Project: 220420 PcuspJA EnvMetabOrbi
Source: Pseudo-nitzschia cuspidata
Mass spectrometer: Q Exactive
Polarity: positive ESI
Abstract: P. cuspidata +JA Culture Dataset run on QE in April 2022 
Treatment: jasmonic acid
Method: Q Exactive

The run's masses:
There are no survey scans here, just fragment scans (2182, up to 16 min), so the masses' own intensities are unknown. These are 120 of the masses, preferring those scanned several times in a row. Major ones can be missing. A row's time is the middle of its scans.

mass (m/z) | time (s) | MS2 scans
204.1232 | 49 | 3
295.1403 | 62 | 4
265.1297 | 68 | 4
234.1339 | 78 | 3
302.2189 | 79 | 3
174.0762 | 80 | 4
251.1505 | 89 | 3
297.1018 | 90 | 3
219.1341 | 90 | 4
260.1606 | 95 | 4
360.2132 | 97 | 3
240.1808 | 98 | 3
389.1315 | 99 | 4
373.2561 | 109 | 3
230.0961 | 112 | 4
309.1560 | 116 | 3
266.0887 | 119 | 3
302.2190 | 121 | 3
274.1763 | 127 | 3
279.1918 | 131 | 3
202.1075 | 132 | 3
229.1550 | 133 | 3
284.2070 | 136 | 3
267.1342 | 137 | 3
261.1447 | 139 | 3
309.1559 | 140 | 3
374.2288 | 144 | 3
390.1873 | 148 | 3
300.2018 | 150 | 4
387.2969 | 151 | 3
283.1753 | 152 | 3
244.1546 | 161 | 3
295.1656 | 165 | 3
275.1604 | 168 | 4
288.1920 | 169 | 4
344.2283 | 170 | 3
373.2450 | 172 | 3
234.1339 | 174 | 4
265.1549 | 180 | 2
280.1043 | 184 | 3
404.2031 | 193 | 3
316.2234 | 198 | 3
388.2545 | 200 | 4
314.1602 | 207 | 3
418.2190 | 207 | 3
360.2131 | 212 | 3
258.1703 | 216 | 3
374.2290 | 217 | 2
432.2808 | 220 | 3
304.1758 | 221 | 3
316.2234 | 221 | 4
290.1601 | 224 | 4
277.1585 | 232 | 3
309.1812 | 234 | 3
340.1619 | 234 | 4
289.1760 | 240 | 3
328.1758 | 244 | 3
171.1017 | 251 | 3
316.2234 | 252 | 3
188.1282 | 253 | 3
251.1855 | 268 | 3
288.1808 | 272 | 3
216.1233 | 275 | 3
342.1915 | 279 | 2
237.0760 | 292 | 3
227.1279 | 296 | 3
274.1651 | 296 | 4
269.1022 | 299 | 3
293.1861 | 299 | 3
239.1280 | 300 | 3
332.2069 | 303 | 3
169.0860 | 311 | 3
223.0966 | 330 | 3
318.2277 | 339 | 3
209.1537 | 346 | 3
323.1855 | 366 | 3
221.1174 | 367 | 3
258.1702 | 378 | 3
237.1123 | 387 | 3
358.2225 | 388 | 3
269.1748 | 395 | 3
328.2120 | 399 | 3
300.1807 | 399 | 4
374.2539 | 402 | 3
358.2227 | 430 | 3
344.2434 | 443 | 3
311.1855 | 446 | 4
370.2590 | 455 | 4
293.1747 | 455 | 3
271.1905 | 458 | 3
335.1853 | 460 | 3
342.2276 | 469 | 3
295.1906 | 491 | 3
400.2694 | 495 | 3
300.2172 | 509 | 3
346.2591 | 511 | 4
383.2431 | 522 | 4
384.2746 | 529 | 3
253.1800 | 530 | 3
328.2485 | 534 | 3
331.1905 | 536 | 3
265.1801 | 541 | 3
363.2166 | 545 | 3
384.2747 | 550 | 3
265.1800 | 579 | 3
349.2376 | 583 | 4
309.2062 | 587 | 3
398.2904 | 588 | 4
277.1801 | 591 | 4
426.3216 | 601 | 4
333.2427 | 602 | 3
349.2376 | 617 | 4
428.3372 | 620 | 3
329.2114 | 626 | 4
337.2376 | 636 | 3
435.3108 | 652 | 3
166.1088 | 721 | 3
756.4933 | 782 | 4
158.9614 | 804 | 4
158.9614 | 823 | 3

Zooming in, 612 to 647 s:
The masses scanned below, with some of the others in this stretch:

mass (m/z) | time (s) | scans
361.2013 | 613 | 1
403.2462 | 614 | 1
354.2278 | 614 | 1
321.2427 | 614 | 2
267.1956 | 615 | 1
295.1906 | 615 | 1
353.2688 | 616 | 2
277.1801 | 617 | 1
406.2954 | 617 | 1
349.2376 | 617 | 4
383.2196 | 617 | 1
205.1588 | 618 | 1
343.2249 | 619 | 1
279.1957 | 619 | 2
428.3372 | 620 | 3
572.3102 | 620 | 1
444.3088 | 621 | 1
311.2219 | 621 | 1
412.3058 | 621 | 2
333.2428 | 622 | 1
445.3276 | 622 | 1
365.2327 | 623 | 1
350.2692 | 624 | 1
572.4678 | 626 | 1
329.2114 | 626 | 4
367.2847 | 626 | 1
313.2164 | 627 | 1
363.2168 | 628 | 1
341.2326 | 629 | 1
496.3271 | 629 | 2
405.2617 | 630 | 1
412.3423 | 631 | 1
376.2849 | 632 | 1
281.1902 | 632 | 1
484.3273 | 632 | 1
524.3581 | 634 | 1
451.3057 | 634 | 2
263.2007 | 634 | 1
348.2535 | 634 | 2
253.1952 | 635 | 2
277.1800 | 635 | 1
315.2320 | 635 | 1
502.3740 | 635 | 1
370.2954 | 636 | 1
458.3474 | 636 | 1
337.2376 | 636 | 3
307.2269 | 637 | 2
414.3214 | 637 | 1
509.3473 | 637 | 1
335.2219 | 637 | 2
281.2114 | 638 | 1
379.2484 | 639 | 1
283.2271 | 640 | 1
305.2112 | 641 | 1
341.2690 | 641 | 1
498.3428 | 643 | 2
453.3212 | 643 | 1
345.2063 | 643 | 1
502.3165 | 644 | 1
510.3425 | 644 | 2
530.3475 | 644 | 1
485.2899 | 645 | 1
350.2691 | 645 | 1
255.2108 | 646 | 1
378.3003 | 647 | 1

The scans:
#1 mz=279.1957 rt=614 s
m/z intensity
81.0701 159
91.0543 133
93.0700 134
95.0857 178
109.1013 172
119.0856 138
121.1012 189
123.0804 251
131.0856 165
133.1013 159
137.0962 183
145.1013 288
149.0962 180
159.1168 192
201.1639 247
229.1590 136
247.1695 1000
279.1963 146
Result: Composition C17H27O3+; not identified further.
Assigned peaks: m/z 81.0701 C6H9+; m/z 91.0543 C7H7+; m/z 93.0700 C7H9+; m/z 95.0857 C7H11+; m/z 109.1013 C8H13+; m/z 119.0856 C9H11+; m/z 131.0856 C10H11+; m/z 145.1013 C11H13+; m/z 149.0962 C10H13O+; m/z 159.1168 C12H15+; m/z 201.1639 C15H21+; m/z 229.1590 C16H21O+; m/z 247.1695 C16H23O2+; m/z 279.1963 C17H27O3+ precursor

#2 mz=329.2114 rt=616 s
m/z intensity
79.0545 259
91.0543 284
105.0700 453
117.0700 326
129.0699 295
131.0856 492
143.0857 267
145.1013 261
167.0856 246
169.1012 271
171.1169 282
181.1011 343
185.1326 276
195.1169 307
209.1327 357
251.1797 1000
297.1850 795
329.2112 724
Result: Composition C21H29O3+; not identified further.
Assigned peaks: m/z 79.0545 C6H7+; m/z 91.0543 C7H7+; m/z 105.0700 C8H9+; m/z 117.0700 C9H9+; m/z 129.0699 C10H9+; m/z 131.0856 C10H11+; m/z 143.0857 C11H11+; m/z 145.1013 C11H13+; m/z 167.0856 C13H11+; m/z 169.1012 C13H13+; m/z 171.1169 C13H15+; m/z 181.1011 C14H13+; m/z 185.1326 C14H17+; m/z 195.1169 C15H15+; m/z 209.1327 C16H17+; m/z 251.1797 C19H23+; m/z 297.1850 C20H25O2+; m/z 329.2112 C21H29O3+ precursor

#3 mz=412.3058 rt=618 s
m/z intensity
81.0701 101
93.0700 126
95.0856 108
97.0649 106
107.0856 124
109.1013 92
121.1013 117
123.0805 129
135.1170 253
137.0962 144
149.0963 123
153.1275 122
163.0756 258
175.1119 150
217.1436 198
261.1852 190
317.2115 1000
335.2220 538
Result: C23H42NO5+; most likely C23H38O5 as [M+NH4]+. No structure assigned.
Assigned peaks: m/z 81.0701 C6H9+; m/z 93.0700 C7H9+; m/z 95.0856 C7H11+; m/z 97.0649 C6H9O+; m/z 107.0856 C8H11+; m/z 109.1013 C8H13+; m/z 135.1170 C10H15+; m/z 149.0963 C10H13O+; m/z 153.1275 C10H17O+; m/z 163.0756 C10H11O2+; m/z 175.1119 C12H15O+; m/z 217.1436 C11H21O4+; m/z 317.2115 C20H29O3+; m/z 335.2220 C20H31O4+

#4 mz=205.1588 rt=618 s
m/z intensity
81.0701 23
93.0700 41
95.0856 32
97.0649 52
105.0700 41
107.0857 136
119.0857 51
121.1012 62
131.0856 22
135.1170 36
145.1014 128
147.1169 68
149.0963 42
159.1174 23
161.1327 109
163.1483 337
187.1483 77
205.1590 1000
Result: Composition C14H21O+; not identified further.
Assigned peaks: m/z 81.0701 C6H9+; m/z 93.0700 C7H9+; m/z 95.0856 C7H11+; m/z 97.0649 C6H9O+; m/z 105.0700 C8H9+; m/z 107.0857 C8H11+; m/z 119.0857 C9H11+; m/z 131.0856 C10H11+; m/z 135.1170 C10H15+; m/z 145.1014 C11H13+; m/z 147.1169 C11H15+; m/z 149.0963 C10H13O+; m/z 159.1174 C12H15+; m/z 161.1327 C12H17+; m/z 163.1483 C12H19+; m/z 187.1483 C14H19+; m/z 205.1590 C14H21O+ precursor

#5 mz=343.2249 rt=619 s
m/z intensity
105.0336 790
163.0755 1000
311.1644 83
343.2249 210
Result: Tentative formulas, best first: C20H32NaO3+ 0.20.

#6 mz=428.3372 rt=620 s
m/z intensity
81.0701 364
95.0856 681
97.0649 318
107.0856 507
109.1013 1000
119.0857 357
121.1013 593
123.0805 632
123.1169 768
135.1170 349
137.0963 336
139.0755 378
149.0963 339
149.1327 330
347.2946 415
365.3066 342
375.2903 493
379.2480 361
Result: C24H46NO5+; most likely C24H42O5 as [M+NH4]+. No structure assigned.
Assigned peaks: m/z 81.0701 C6H9+; m/z 95.0856 C7H11+; m/z 97.0649 C6H9O+; m/z 107.0856 C8H11+; m/z 109.1013 C8H13+; m/z 119.0857 C9H11+; m/z 123.1169 C9H15+; m/z 135.1170 C10H15+; m/z 139.0755 C8H11O2+; m/z 149.0963 C10H13O+; m/z 149.1327 C11H17+; m/z 347.2946 C23H39O2+; m/z 375.2903 C24H39O3+

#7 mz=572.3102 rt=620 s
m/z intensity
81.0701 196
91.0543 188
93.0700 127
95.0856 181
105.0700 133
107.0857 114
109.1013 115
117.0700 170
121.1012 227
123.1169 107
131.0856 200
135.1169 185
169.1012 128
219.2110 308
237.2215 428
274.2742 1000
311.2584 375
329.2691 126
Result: Tentative composition C25H50NO11S+.
Assigned peaks: m/z 81.0701 C6H9+; m/z 91.0543 C7H7+; m/z 93.0700 C7H9+; m/z 95.0856 C7H11+; m/z 105.0700 C8H9+; m/z 107.0857 C8H11+; m/z 109.1013 C8H13+; m/z 117.0700 C9H9+; m/z 123.1169 C9H15+; m/z 131.0856 C10H11+; m/z 135.1169 C10H15+; m/z 169.1012 C13H13+; m/z 219.2110 C16H27+; m/z 237.2215 C16H29O+; m/z 274.2742 C16H36NO2+; m/z 311.2584 C19H35O3+; m/z 329.2691 C19H37O4+

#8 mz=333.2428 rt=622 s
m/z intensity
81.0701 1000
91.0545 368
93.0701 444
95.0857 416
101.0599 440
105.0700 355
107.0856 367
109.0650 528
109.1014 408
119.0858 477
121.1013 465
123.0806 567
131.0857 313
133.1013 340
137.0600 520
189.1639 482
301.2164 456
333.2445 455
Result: Level 3: related to the [M+H]+ ion of Dihydrotestosterone, CC12CCC3C(CCC4CC(=O)CCC43C)C1CCC2O, with +C2H2O (+42.0106 Da). Ion C21H33O3+, neutral C21H32O3. The link is tentative.
Assigned peaks: m/z 81.0701 C6H9+; m/z 91.0545 C7H7+; m/z 93.0701 C7H9+; m/z 95.0857 C7H11+; m/z 105.0700 C8H9+; m/z 107.0856 C8H11+; m/z 109.0650 C7H9O+; m/z 109.1014 C8H13+; m/z 119.0858 C9H11+; m/z 131.0857 C10H11+; m/z 189.1639 C14H21+; m/z 333.2445 C21H33O3+ precursor

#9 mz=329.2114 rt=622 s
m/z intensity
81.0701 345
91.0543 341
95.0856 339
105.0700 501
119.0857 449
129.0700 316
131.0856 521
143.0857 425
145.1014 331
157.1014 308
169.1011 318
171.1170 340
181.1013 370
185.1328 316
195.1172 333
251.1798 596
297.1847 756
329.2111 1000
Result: Composition C21H29O3+; not identified further.
Assigned peaks: m/z 81.0701 C6H9+; m/z 91.0543 C7H7+; m/z 95.0856 C7H11+; m/z 105.0700 C8H9+; m/z 119.0857 C9H11+; m/z 129.0700 C10H9+; m/z 131.0856 C10H11+; m/z 143.0857 C11H11+; m/z 145.1014 C11H13+; m/z 157.1014 C12H13+; m/z 169.1011 C13H13+; m/z 171.1170 C13H15+; m/z 181.1013 C14H13+; m/z 185.1328 C14H17+; m/z 195.1172 C15H15+; m/z 251.1798 C19H23+; m/z 297.1847 C20H25O2+; m/z 329.2111 C21H29O3+ precursor

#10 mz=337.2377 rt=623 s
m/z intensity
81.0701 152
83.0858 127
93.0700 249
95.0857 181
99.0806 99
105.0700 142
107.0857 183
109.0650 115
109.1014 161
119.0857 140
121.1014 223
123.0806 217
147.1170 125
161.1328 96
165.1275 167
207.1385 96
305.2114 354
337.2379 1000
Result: Composition C20H33O4+; not identified further.
Assigned peaks: m/z 81.0701 C6H9+; m/z 83.0858 C6H11+; m/z 93.0700 C7H9+; m/z 95.0857 C7H11+; m/z 99.0806 C6H11O+; m/z 105.0700 C8H9+; m/z 107.0857 C8H11+; m/z 109.0650 C7H9O+; m/z 109.1014 C8H13+; m/z 119.0857 C9H11+; m/z 147.1170 C11H15+; m/z 161.1328 C12H17+; m/z 165.1275 C11H17O+; m/z 207.1385 C13H19O2+; m/z 305.2114 C19H29O3+; m/z 337.2379 C20H33O4+ precursor

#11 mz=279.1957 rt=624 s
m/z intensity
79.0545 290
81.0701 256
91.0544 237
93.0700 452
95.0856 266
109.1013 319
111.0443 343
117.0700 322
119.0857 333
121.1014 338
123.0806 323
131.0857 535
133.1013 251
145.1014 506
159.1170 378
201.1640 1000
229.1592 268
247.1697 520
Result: Composition C17H27O3+; not identified further.
Assigned peaks: m/z 79.0545 C6H7+; m/z 81.0701 C6H9+; m/z 91.0544 C7H7+; m/z 93.0700 C7H9+; m/z 95.0856 C7H11+; m/z 109.1013 C8H13+; m/z 111.0443 C6H7O2+; m/z 117.0700 C9H9+; m/z 119.0857 C9H11+; m/z 131.0857 C10H11+; m/z 145.1014 C11H13+; m/z 159.1170 C12H15+; m/z 201.1640 C15H21+; m/z 229.1592 C16H21O+; m/z 247.1697 C16H23O2+

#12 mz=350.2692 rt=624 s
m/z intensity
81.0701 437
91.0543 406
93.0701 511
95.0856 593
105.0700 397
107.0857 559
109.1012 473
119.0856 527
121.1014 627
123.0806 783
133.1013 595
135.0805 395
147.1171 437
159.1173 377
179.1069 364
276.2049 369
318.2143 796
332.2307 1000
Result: Elutes with scan 8, and the two masses fit one molecule, C21H32O3, as [M+H]+ there and [M+NH4]+ here. That would make the ion C21H36NO3+.
Assigned peaks: m/z 81.0701 C6H9+; m/z 91.0543 C7H7+; m/z 93.0701 C7H9+; m/z 95.0856 C7H11+; m/z 105.0700 C8H9+; m/z 107.0857 C8H11+; m/z 109.1012 C8H13+; m/z 119.0856 C9H11+; m/z 135.0805 C9H11O+; m/z 147.1171 C11H15+; m/z 159.1173 C12H15+; m/z 179.1069 C11H15O2+

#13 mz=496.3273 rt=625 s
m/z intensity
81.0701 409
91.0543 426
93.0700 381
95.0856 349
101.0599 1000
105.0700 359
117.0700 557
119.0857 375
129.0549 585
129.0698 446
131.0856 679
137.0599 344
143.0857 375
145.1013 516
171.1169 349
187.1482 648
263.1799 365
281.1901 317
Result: C27H46NO7+; most likely C27H42O7 as [M+NH4]+. No structure assigned.
Assigned peaks: m/z 81.0701 C6H9+; m/z 91.0543 C7H7+; m/z 93.0700 C7H9+; m/z 95.0856 C7H11+; m/z 101.0599 C5H9O2+; m/z 105.0700 C8H9+; m/z 117.0700 C9H9+; m/z 119.0857 C9H11+; m/z 129.0549 C6H9O3+; m/z 129.0698 C10H9+; m/z 131.0856 C10H11+; m/z 137.0599 C8H9O2+; m/z 143.0857 C11H11+; m/z 145.1013 C11H13+; m/z 171.1169 C13H15+; m/z 187.1482 C14H19+; m/z 263.1799 C20H23+

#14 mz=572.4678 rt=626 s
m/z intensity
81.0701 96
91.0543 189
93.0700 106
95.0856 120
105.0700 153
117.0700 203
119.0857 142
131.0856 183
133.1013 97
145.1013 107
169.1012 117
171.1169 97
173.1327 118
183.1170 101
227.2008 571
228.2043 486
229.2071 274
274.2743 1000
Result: Tentative composition C36H62NO4+.
Assigned peaks: m/z 81.0701 C6H9+; m/z 91.0543 C7H7+; m/z 93.0700 C7H9+; m/z 95.0856 C7H11+; m/z 105.0700 C8H9+; m/z 117.0700 C9H9+; m/z 119.0857 C9H11+; m/z 131.0856 C10H11+; m/z 145.1013 C11H13+; m/z 169.1012 C13H13+; m/z 171.1169 C13H15+; m/z 173.1327 C13H17+; m/z 183.1170 C14H15+; m/z 227.2008 C14H27O2+; m/z 274.2743 C16H36NO2+

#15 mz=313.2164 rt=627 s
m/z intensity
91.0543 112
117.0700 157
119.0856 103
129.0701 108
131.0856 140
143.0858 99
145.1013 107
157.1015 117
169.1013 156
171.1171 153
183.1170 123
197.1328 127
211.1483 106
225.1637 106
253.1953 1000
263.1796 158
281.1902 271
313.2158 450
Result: Composition C21H29O2+; not identified further. This scan alone may not settle the call.
Assigned peaks: m/z 91.0543 C7H7+; m/z 117.0700 C9H9+; m/z 119.0856 C9H11+; m/z 129.0701 C10H9+; m/z 131.0856 C10H11+; m/z 143.0858 C11H11+; m/z 145.1013 C11H13+; m/z 157.1015 C12H13+; m/z 169.1013 C13H13+; m/z 171.1171 C13H15+; m/z 183.1170 C14H15+; m/z 197.1328 C15H17+; m/z 211.1483 C16H19+; m/z 225.1637 C17H21+; m/z 253.1953 C19H25+; m/z 263.1796 C20H23+; m/z 281.1902 C20H25O+; m/z 313.2158 C21H29O2+ precursor

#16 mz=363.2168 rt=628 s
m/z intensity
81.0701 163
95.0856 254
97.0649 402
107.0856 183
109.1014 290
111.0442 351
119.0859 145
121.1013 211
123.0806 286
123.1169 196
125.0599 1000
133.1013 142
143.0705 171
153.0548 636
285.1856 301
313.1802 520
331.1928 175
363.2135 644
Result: Tentative formulas, best first: C21H31O5+ 0.86. If right, neutral C21H30O5, [M+H]+. Assuming C21H31O5+: assigned product ions: 313.1802 C20H25O3+, 285.1856 C19H25O2+, 153.0548 C8H9O3+, 143.0705 C7H11O3+, 125.0599 C7H9O2+, 123.1169 C9H15+, 119.0859 C9H11+, 111.0442 C6H7O2+, 109.1014 C8H13+, 107.0856 C8H11+, 97.0649 C6H9O+, 95.0856 C7H11+, 81.0701 C6H9+. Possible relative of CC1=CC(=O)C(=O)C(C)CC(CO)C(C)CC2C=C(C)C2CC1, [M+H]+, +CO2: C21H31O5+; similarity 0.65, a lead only.

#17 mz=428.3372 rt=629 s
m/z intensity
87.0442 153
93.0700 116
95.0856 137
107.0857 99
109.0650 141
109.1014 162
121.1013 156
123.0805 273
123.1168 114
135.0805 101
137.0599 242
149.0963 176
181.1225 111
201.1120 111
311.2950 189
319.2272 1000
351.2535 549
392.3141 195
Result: C24H46NO5+; most likely C24H42O5 as [M+NH4]+. No structure assigned. This scan alone may not settle the call.
Assigned peaks: m/z 87.0442 C4H7O2+; m/z 93.0700 C7H9+; m/z 95.0856 C7H11+; m/z 107.0857 C8H11+; m/z 109.0650 C7H9O+; m/z 109.1014 C8H13+; m/z 123.1168 C9H15+; m/z 135.0805 C9H11O+; m/z 137.0599 C8H9O2+; m/z 149.0963 C10H13O+; m/z 181.1225 C11H17O2+; m/z 201.1120 C10H17O4+; m/z 311.2950 C20H39O2+; m/z 351.2535 C21H35O4+

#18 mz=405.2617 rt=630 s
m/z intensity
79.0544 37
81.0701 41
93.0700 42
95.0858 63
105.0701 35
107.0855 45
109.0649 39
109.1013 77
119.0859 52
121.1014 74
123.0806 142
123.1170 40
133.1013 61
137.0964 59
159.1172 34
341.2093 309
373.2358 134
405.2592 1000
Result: C22H38NaO5+; most likely C22H38O5 as [M+Na]+. No structure assigned.
Assigned peaks: m/z 79.0544 C6H7+; m/z 81.0701 C6H9+; m/z 93.0700 C7H9+; m/z 95.0858 C7H11+; m/z 105.0701 C8H9+; m/z 107.0855 C8H11+; m/z 109.0649 C7H9O+; m/z 109.1013 C8H13+; m/z 119.0859 C9H11+; m/z 123.1170 C9H15+; m/z 159.1172 C12H15+; m/z 373.2358 C21H34NaO4+; m/z 405.2592 C22H38NaO5+ precursor
Possible structures for C22H38O5 [M+Na]+ (probability): CCCCCC(C=CC1C(OC)CC(O)C1CC=CCCCC(=O)O)OC (15%); COC1(C=CCCCCCCO)CCCC1(CC=CCCCC(=O)O)OC (9%); COC1CCC(CC=CCCCC(=O)O)(OC)C1C=CCCCCCCO (4%); not listed (72%)

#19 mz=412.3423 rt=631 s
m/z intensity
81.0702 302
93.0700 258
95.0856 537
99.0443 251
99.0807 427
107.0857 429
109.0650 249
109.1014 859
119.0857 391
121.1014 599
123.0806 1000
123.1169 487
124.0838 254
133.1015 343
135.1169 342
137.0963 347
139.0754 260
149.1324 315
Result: Tentative composition C24H46NO4+. This spectrum alone may not be enough to confirm it.
Assigned peaks: m/z 81.0702 C6H9+; m/z 93.0700 C7H9+; m/z 95.0856 C7H11+; m/z 99.0443 C5H7O2+; m/z 99.0807 C6H11O+; m/z 107.0857 C8H11+; m/z 109.0650 C7H9O+; m/z 109.1014 C8H13+; m/z 119.0857 C9H11+; m/z 123.1169 C9H15+; m/z 135.1169 C10H15+; m/z 139.0754 C8H11O2+; m/z 149.1324 C11H17+

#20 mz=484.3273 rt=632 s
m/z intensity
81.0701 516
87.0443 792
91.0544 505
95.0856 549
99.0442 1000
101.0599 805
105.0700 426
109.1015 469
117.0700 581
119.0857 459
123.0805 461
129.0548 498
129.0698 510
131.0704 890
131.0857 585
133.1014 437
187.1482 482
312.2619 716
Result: Tentative composition C26H46NO7+.
Assigned peaks: m/z 81.0701 C6H9+; m/z 87.0443 C4H7O2+; m/z 91.0544 C7H7+; m/z 95.0856 C7H11+; m/z 99.0442 C5H7O2+; m/z 101.0599 C5H9O2+; m/z 105.0700 C8H9+; m/z 109.1015 C8H13+; m/z 117.0700 C9H9+; m/z 119.0857 C9H11+; m/z 129.0548 C6H9O3+; m/z 129.0698 C10H9+; m/z 131.0704 C6H11O3+; m/z 131.0857 C10H11+; m/z 187.1482 C14H19+

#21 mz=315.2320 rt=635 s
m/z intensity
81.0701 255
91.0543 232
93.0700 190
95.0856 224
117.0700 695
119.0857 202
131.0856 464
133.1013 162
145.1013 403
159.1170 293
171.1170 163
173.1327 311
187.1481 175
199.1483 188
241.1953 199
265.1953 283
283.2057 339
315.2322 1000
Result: Tentatively the lipid FA 20:5;O methyl ester (C21H32O3, [M+H-H2O]+).
Assigned peaks: m/z 81.0701 C6H9+; m/z 91.0543 C7H7+; m/z 93.0700 C7H9+; m/z 95.0856 C7H11+; m/z 117.0700 C9H9+; m/z 119.0857 C9H11+; m/z 131.0856 C10H11+; m/z 145.1013 C11H13+; m/z 159.1170 C12H15+; m/z 171.1170 C13H15+; m/z 173.1327 C13H17+; m/z 187.1481 C14H19+; m/z 199.1483 C15H19+; m/z 241.1953 C18H25+; m/z 265.1953 C20H25+; m/z 283.2057 C20H27O+; m/z 315.2322 C21H31O2+ precursor

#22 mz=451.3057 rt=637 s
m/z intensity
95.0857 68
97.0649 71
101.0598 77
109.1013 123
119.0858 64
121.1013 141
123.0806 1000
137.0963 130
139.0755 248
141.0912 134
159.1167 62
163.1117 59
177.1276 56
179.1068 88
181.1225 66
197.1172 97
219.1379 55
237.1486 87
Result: Tentative composition C26H43O6+.
Assigned peaks: m/z 95.0857 C7H11+; m/z 97.0649 C6H9O+; m/z 101.0598 C5H9O2+; m/z 109.1013 C8H13+; m/z 119.0858 C9H11+; m/z 139.0755 C8H11O2+; m/z 141.0912 C8H13O2+; m/z 159.1167 C12H15+; m/z 163.1117 C11H15O+; m/z 177.1276 C12H17O+; m/z 179.1068 C11H15O2+; m/z 181.1225 C11H17O2+; m/z 197.1172 C11H17O3+; m/z 219.1379 C14H19O2+; m/z 237.1486 C14H21O3+

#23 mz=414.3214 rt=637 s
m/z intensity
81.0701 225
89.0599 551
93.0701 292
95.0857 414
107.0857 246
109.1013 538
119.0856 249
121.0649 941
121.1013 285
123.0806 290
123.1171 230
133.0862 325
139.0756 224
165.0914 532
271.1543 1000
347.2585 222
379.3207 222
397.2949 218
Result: Composition C23H44NO5+; not identified further.
Assigned peaks: m/z 81.0701 C6H9+; m/z 93.0701 C7H9+; m/z 95.0857 C7H11+; m/z 107.0857 C8H11+; m/z 109.1013 C8H13+; m/z 119.0856 C9H11+; m/z 121.0649 C8H9O+; m/z 123.1171 C9H15+; m/z 139.0756 C8H11O2+; m/z 165.0914 C10H13O2+; m/z 271.1543 C14H23O5+; m/z 347.2585 C22H35O3+; m/z 397.2949 C23H41O5+

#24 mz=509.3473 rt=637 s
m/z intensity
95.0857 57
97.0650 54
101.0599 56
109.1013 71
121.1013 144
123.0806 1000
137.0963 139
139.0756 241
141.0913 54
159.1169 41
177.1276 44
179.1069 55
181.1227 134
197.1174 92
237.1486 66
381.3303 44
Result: Tentative composition C29H49O7+.
Assigned peaks: m/z 95.0857 C7H11+; m/z 97.0650 C6H9O+; m/z 101.0599 C5H9O2+; m/z 109.1013 C8H13+; m/z 139.0756 C8H11O2+; m/z 141.0913 C8H13O2+; m/z 159.1169 C12H15+; m/z 177.1276 C12H17O+; m/z 179.1069 C11H15O2+; m/z 181.1227 C11H17O2+; m/z 197.1174 C11H17O3+; m/z 237.1486 C14H21O3+

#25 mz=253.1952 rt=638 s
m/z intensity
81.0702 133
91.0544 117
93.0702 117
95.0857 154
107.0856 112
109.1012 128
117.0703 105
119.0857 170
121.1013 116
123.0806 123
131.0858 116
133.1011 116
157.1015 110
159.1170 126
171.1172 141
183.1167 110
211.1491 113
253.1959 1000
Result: Tentative composition C19H25+.
Assigned peaks: m/z 81.0702 C6H9+; m/z 91.0544 C7H7+; m/z 93.0702 C7H9+; m/z 95.0857 C7H11+; m/z 107.0856 C8H11+; m/z 109.1012 C8H13+; m/z 117.0703 C9H9+; m/z 119.0857 C9H11+; m/z 131.0858 C10H11+; m/z 157.1015 C12H13+; m/z 159.1170 C12H15+; m/z 171.1172 C13H15+; m/z 183.1167 C14H15+; m/z 211.1491 C16H19+; m/z 253.1959 C19H25+ precursor

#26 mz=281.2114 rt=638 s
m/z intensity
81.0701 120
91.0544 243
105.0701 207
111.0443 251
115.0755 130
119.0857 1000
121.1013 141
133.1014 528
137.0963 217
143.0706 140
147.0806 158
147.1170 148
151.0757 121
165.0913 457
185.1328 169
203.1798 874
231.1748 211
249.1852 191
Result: Composition C17H29O3+; not identified further.
Assigned peaks: m/z 81.0701 C6H9+; m/z 91.0544 C7H7+; m/z 105.0701 C8H9+; m/z 111.0443 C6H7O2+; m/z 115.0755 C6H11O2+; m/z 119.0857 C9H11+; m/z 143.0706 C7H11O3+; m/z 147.0806 C10H11O+; m/z 147.1170 C11H15+; m/z 151.0757 C9H11O2+; m/z 165.0913 C10H13O2+; m/z 185.1328 C14H17+; m/z 203.1798 C15H23+; m/z 231.1748 C16H23O+; m/z 249.1852 C16H25O2+

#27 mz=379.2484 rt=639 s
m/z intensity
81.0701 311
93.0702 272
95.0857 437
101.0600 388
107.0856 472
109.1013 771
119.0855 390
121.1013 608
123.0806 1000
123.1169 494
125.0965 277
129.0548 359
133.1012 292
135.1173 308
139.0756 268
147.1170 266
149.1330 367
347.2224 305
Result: Composition C22H35O5+; not identified further.
Assigned peaks: m/z 81.0701 C6H9+; m/z 93.0702 C7H9+; m/z 95.0857 C7H11+; m/z 101.0600 C5H9O2+; m/z 107.0856 C8H11+; m/z 109.1013 C8H13+; m/z 119.0855 C9H11+; m/z 123.1169 C9H15+; m/z 125.0965 C8H13O+; m/z 129.0548 C6H9O3+; m/z 135.1173 C10H15+; m/z 139.0756 C8H11O2+; m/z 147.1170 C11H15+; m/z 149.1330 C11H17+; m/z 347.2224 C21H31O4+

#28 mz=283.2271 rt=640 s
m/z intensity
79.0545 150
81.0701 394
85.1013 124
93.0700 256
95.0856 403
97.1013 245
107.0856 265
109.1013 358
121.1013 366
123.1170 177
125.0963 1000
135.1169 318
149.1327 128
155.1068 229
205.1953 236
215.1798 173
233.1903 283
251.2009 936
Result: Tentatively the lipid FA 16:2;O methyl ester (C17H30O3, [M+H]+).
Assigned peaks: m/z 79.0545 C6H7+; m/z 81.0701 C6H9+; m/z 85.1013 C6H13+; m/z 93.0700 C7H9+; m/z 95.0856 C7H11+; m/z 97.1013 C7H13+; m/z 107.0856 C8H11+; m/z 109.1013 C8H13+; m/z 123.1170 C9H15+; m/z 125.0963 C8H13O+; m/z 135.1169 C10H15+; m/z 149.1327 C11H17+; m/z 155.1068 C9H15O2+; m/z 205.1953 C15H25+; m/z 215.1798 C16H23+; m/z 233.1903 C16H25O+; m/z 251.2009 C16H27O2+

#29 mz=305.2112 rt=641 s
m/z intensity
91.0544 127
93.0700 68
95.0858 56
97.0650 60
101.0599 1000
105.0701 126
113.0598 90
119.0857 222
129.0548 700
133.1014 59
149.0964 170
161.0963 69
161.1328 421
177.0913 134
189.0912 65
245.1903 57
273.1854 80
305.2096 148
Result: Composition C19H29O3+; not identified further.
Assigned peaks: m/z 91.0544 C7H7+; m/z 93.0700 C7H9+; m/z 95.0858 C7H11+; m/z 97.0650 C6H9O+; m/z 101.0599 C5H9O2+; m/z 105.0701 C8H9+; m/z 113.0598 C6H9O2+; m/z 119.0857 C9H11+; m/z 129.0548 C6H9O3+; m/z 149.0964 C10H13O+; m/z 161.0963 C11H13O+; m/z 161.1328 C12H17+; m/z 177.0913 C11H13O2+; m/z 189.0912 C12H13O2+; m/z 245.1903 C17H25O+; m/z 273.1854 C18H25O2+; m/z 305.2096 C19H29O3+ precursor

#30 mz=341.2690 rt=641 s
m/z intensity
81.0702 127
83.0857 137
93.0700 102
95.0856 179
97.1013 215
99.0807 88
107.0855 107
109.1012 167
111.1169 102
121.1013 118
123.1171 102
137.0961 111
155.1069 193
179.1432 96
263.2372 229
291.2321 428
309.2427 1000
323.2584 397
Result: C20H37O4+; most likely C20H36O4 as [M+H]+. No structure assigned.
Assigned peaks: m/z 81.0702 C6H9+; m/z 83.0857 C6H11+; m/z 93.0700 C7H9+; m/z 95.0856 C7H11+; m/z 97.1013 C7H13+; m/z 99.0807 C6H11O+; m/z 107.0855 C8H11+; m/z 109.1012 C8H13+; m/z 111.1169 C8H15+; m/z 123.1171 C9H15+; m/z 155.1069 C9H15O2+; m/z 179.1432 C12H19O+; m/z 263.2372 C18H31O+; m/z 291.2321 C19H31O2+; m/z 309.2427 C19H33O3+; m/z 323.2584 C20H35O3+

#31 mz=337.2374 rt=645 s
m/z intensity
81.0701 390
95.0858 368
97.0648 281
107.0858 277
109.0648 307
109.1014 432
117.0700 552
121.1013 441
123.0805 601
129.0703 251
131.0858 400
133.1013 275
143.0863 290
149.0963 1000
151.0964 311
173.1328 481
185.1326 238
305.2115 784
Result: C20H33O4+; most likely C20H32O4 as [M+H]+. No structure assigned.
Assigned peaks: m/z 81.0701 C6H9+; m/z 95.0858 C7H11+; m/z 97.0648 C6H9O+; m/z 107.0858 C8H11+; m/z 109.0648 C7H9O+; m/z 109.1014 C8H13+; m/z 117.0700 C9H9+; m/z 129.0703 C10H9+; m/z 131.0858 C10H11+; m/z 143.0863 C11H11+; m/z 149.0963 C10H13O+; m/z 151.0964 C6H15O4+; m/z 173.1328 C13H17+; m/z 185.1326 C14H17+; m/z 305.2115 C19H29O3+
Possible structures for C20H32O4 [M+H]+ (probability): methyl 17-methoxy-10-oxooctadeca-11,13,15-trienoate, COC(=O)CCCCCCCCC(=O)C=CC=CC=CC(C)OC (5%); methyl 16-methoxy-9-oxooctadeca-10,12,14-trienoate, CCC(C=CC=CC=CC(=O)CCCCCCCC(=O)OC)OC (5%); 16-methoxy-9-oxononadeca-10,12,14-trienoic acid, CCCC(C=CC=CC=CC(=O)CCCCCCCC(=O)O)OC (4%); not listed (86%)

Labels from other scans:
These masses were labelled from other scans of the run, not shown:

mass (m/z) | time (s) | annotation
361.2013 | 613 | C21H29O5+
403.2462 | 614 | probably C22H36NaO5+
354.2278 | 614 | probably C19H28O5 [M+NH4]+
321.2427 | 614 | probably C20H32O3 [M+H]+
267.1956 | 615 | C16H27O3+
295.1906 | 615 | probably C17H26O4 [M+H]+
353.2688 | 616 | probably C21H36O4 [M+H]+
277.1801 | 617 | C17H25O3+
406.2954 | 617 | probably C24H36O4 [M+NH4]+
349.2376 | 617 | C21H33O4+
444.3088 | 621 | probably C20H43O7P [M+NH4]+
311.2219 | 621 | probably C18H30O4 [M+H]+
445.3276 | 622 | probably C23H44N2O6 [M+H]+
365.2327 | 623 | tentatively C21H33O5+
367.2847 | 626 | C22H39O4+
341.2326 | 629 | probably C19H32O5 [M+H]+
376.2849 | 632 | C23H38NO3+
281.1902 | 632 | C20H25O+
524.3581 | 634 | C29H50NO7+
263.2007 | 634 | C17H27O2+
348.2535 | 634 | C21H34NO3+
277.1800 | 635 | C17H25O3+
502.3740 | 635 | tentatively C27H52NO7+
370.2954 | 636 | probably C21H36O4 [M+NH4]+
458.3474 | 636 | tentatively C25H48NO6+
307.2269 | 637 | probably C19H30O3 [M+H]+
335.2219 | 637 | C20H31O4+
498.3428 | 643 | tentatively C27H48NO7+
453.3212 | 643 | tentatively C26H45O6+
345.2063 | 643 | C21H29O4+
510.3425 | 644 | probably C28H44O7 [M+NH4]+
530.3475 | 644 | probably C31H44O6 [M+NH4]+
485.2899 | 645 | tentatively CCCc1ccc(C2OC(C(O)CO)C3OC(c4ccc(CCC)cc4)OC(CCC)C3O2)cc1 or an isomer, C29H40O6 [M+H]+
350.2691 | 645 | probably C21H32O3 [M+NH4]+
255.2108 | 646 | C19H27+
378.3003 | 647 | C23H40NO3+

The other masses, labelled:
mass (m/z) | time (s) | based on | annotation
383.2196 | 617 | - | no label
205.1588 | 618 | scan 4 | C14H21O+
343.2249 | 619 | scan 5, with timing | probably [M+Na]+ of the molecule that gives 321.2427 (C20H32O3)
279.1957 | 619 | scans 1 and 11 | C17H27O3+
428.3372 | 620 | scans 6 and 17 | probably C24H42O5 [M+NH4]+
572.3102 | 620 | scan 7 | tentatively C25H50NO11S+
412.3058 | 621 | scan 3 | probably C23H38O5 [M+NH4]+
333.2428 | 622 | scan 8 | probably C21H32O3 [M+H]+
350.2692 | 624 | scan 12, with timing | probably [M+NH4]+ of the molecule that gives 333.2428 (C21H32O3)
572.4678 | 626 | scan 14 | tentatively C36H62NO4+
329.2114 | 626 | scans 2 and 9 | C21H29O3+
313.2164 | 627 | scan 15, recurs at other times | probably C21H29O2+ (perhaps background, or a peak's tail)
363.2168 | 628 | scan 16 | no label
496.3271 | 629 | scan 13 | probably C27H42O7 [M+NH4]+
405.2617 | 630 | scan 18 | probably C22H38O5 [M+Na]+
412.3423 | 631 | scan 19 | tentatively C24H46NO4+
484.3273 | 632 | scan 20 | tentatively C26H46NO7+
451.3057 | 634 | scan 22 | tentatively C26H43O6+
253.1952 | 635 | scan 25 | tentatively C19H25+
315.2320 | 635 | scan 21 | tentatively FA 20:5;O methyl ester, C21H32O3 [M+H-H2O]+
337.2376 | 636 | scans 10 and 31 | probably C20H32O4 [M+H]+
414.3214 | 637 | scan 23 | C23H44NO5+
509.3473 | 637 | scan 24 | tentatively C29H49O7+
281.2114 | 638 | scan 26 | C17H29O3+
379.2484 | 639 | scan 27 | C22H35O5+
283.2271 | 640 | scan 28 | tentatively FA 16:2;O methyl ester, C17H30O3 [M+H]+
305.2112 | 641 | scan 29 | C19H29O3+
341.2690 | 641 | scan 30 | probably C20H36O4 [M+H]+
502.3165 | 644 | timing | probably [M+NH4]+ of the molecule that gives 485.2899 (C29H40O6)

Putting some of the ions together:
- At 614 s, 2 masses probably come from one molecule, C20H32O3: 321.2427 [M+H]+ and 343.2249 [M+Na]+.
- At 622 s, 2 masses probably come from one molecule, C21H32O3: 333.2428 [M+H]+ and 350.2692 [M+NH4]+.
- At 645 s, 2 masses probably come from one molecule, tentatively CCCc1ccc(C2OC(C(O)CO)C3OC(c4ccc(CCC)cc4)OC(CCC)C3O2)cc1 or an isomer (C29H40O6): 485.2899 [M+H]+ and 502.3165 [M+NH4]+.